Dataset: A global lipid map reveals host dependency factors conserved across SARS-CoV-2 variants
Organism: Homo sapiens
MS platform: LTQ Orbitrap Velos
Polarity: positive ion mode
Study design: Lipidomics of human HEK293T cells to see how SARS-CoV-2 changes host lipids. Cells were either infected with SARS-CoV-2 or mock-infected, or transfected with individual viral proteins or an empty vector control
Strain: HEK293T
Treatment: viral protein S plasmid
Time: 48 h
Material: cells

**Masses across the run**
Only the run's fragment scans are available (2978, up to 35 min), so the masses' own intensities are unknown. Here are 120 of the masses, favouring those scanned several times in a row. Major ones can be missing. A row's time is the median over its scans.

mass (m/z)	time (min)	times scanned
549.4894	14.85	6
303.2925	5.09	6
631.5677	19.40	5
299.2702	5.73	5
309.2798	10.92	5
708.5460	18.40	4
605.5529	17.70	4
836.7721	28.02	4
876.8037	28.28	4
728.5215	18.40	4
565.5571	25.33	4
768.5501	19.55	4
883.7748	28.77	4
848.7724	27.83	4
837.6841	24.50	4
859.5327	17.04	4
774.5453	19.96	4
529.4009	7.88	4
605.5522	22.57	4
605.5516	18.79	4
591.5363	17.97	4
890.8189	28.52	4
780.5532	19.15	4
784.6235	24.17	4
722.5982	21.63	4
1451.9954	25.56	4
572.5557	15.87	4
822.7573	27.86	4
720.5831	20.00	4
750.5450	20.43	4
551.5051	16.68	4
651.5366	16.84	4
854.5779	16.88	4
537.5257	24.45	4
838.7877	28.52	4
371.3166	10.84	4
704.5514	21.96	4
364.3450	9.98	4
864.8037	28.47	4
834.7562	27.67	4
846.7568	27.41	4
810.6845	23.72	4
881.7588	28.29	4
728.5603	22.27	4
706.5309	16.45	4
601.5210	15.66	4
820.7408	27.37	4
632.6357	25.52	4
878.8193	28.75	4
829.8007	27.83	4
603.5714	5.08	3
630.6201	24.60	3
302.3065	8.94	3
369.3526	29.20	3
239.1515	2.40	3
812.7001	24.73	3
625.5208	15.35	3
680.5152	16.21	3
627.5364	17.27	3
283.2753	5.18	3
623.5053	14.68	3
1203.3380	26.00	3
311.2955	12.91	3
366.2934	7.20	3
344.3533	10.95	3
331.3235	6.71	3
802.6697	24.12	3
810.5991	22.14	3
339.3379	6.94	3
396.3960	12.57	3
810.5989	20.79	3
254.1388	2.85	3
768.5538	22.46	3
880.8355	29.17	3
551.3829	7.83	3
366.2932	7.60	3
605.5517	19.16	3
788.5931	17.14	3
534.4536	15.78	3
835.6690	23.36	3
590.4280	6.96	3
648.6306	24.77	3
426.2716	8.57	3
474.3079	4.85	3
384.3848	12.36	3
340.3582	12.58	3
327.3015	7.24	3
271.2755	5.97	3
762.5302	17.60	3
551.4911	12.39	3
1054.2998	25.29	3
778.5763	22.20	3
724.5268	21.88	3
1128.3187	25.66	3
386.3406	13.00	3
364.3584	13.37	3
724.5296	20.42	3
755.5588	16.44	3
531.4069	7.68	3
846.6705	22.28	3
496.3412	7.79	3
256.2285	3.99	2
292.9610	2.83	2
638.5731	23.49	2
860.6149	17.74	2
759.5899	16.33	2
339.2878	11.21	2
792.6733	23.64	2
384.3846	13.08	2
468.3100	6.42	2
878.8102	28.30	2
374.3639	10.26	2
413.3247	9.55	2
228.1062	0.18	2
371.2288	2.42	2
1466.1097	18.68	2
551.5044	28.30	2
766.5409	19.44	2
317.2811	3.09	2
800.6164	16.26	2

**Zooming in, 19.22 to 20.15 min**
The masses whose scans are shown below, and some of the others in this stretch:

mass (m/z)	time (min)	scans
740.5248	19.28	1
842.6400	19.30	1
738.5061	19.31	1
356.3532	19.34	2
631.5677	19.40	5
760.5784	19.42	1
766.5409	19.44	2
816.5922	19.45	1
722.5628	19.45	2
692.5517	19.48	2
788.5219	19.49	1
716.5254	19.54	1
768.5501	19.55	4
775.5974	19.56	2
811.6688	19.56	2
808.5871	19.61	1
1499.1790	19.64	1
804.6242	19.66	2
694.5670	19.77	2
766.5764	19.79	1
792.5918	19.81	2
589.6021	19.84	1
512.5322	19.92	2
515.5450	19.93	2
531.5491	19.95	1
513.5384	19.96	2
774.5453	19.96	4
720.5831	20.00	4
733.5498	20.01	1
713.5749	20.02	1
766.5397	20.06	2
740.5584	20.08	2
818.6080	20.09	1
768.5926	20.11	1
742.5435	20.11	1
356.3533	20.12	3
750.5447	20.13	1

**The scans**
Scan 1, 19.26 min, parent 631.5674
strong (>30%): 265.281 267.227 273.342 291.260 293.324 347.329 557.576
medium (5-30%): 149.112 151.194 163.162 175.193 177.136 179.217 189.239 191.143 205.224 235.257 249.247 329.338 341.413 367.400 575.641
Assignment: Ion formula probably C41H75O4+. This scan alone may not settle the call. Much of the strong signal is not assigned to this ion.

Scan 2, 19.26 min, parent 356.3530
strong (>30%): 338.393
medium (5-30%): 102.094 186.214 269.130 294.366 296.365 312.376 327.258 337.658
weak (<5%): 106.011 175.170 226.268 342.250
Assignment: Ion formula probably C22H46NO2+. Much of the strong signal is not assigned to this ion.

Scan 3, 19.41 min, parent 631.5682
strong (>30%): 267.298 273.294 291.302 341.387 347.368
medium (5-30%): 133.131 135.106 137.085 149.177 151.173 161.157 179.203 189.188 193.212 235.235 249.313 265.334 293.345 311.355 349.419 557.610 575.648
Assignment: Ion formula probably C41H75O4+. Much of the strong signal is not assigned to this ion.

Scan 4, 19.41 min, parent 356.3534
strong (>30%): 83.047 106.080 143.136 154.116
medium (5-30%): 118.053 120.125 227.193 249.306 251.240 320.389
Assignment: Ion formula probably C22H46NO2+. Much of the strong signal is not assigned to this ion.

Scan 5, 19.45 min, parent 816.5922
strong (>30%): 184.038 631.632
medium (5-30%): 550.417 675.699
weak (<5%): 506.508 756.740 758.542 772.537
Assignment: Ion formula probably C48H83NO7P+.
Assigned peaks: 184.038 C4H11NO5P+

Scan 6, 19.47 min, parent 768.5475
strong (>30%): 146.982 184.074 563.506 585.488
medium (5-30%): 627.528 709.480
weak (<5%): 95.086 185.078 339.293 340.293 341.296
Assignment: Ion formula C43H77NO8P+; adduct and structure open. Class: Glycerophospholipids. The selected precursor is its M+2 isotope peak.

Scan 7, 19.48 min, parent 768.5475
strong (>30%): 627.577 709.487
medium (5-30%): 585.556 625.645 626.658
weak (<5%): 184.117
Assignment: Ion formula C43H77NO8P+; adduct and structure open. The selected precursor is its M+2 isotope peak.

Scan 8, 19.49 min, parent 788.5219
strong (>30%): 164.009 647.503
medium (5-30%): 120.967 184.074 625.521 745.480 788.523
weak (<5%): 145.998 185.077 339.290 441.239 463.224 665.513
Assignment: Ion formula probably C43H76NNaO8P+.
Assigned peaks: 788.523 precursor; 745.480 C41H71NaO8P+ loss of C2H5N; 625.521 C41H69O4+; 463.224 C23H37NaO6P+; 339.290 C21H39O3+; 164.009 C2H8NNaO4P+

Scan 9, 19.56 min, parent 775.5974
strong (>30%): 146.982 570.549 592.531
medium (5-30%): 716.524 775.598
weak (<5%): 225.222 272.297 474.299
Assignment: Ion formula probably C42H84N2O8P+. This scan alone may not settle the call.
Assigned peaks: 775.598 precursor; 716.524 C39H75NO8P+ loss of C3H9N; 592.531 C37H70NO4+; 570.549 C35H72NO4+; 474.299 C24H45NO6P+

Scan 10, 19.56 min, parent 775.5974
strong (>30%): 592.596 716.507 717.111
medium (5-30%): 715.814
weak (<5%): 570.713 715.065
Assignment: Ion formula probably C42H84N2O8P+. Much of the strong signal is not assigned to this ion.

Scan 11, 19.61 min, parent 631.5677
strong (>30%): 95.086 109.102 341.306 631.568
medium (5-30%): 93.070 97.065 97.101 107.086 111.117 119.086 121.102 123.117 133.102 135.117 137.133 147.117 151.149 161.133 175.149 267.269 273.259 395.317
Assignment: Likely formula C41H76O5 ([M+H-H2O]+, ion C41H75O4+).
Assigned peaks: 631.568 precursor; 395.317 C24H43O4+; 341.306 C21H41O3+; 273.259 C20H33+; 267.269 C18H35O+; 175.149 C13H19+; 161.133 C12H17+; 151.149 C11H19+; 147.117 C11H15+; 137.133 C10H17+; 135.117 C10H15+; 133.102 C10H13+; 123.117 C9H15+; 121.102 C9H13+; 119.086 C9H11+; 111.117 C8H15+; 109.102 C8H13+; 107.086 C8H11+; 97.101 C7H13+; 97.065 C6H9O+; 95.086 C7H11+; 93.070 C7H9+

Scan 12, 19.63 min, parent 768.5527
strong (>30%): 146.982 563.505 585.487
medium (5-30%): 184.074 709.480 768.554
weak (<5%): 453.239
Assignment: Likely formula C41H80NO8P ([M+Na]+, ion C41H80NNaO8P+).
Assigned peaks: 768.554 precursor; 709.480 C38H71NaO8P+ loss of C3H9N; 563.505 C36H67O4+; 146.982 C2H5NaO4P+

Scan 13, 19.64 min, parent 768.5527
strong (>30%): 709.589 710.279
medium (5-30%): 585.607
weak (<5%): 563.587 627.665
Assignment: Ion formula probably C41H80NNaO8P+. This scan alone may not settle the call.

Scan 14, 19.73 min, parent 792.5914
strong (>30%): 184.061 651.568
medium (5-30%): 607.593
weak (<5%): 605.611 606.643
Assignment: Ion formula probably C46H83NO7P+.

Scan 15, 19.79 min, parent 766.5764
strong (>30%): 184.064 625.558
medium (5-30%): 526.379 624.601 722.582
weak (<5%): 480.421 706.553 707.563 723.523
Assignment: Ion formula probably C44H81NO7P+.

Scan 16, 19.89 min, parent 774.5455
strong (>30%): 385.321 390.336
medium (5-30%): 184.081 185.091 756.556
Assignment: Ion formula probably C45H77NO7P+. This scan alone may not settle the call.

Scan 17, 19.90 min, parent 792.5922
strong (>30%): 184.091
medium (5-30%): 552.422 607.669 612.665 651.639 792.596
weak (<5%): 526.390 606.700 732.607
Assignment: Ion formula probably C46H83NO7P+. This scan alone may not settle the call. Much of the strong signal is not assigned to this ion.

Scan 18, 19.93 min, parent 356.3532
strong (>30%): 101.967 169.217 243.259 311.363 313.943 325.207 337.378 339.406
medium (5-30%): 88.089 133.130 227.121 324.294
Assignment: Ion formula probably C22H46NO2+. Much of the strong signal is not assigned to this ion.

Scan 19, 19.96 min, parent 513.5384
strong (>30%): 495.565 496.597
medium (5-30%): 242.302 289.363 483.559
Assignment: Likely inorganic or metal-containing ion.

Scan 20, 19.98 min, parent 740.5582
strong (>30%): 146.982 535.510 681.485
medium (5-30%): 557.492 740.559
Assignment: Tentatively the lipid PC O-32:1 (C40H80NO7P, [M+Na]+).
Assigned peaks: 740.559 precursor; 681.485 C37H71NaO7P+ loss of C3H9N; 535.510 C35H67O3+; 146.982 C2H5NaO4P+

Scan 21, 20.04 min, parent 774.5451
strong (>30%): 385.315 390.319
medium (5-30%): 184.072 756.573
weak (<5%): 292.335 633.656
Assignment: Ion formula probably C45H77NO7P+. This scan alone may not settle the call.

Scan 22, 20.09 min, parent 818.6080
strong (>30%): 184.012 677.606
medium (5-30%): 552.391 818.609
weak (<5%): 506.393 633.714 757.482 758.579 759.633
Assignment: Ion formula probably C48H85NO7P+. This scan alone may not settle the call.

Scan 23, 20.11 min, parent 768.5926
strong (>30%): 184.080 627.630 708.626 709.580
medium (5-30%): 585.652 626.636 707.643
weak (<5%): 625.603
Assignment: Ion formula probably C44H83NO7P+.

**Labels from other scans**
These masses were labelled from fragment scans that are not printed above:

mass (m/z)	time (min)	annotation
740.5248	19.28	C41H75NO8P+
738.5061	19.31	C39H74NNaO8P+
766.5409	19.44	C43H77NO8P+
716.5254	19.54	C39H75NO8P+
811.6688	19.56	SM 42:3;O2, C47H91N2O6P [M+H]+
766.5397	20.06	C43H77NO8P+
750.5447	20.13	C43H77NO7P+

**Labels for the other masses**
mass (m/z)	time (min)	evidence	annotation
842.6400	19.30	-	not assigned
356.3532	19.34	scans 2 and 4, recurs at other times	tentatively C22H46NO2+ (the spectrum may be mixed) (perhaps background, or a peak's tail)
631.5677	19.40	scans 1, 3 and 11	probably C41H76O5 [M+H-H2O]+
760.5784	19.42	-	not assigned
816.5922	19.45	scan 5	tentatively C48H83NO7P+
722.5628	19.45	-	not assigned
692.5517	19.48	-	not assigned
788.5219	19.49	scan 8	tentatively C43H76NNaO8P+
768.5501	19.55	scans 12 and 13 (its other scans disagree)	probably C41H80NO8P [M+Na]+
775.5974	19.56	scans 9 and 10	tentatively C42H84N2O8P+
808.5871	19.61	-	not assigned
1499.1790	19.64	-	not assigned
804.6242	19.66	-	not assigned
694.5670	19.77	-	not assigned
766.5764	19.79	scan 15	tentatively C44H81NO7P+
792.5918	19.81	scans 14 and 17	tentatively C46H83NO7P+
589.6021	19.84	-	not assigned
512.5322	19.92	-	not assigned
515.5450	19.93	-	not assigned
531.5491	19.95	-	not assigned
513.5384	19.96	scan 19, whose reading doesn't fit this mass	not assigned
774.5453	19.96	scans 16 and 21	tentatively C45H77NO7P+
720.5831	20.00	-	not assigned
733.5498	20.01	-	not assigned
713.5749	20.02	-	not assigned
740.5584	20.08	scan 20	tentatively PC O-32:1, C40H80NO7P [M+Na]+
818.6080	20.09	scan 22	tentatively C48H85NO7P+
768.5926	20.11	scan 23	tentatively C44H83NO7P+
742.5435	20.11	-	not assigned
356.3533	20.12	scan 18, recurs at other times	tentatively C22H46NO2+ (the spectrum may be mixed) (perhaps background, or a peak's tail)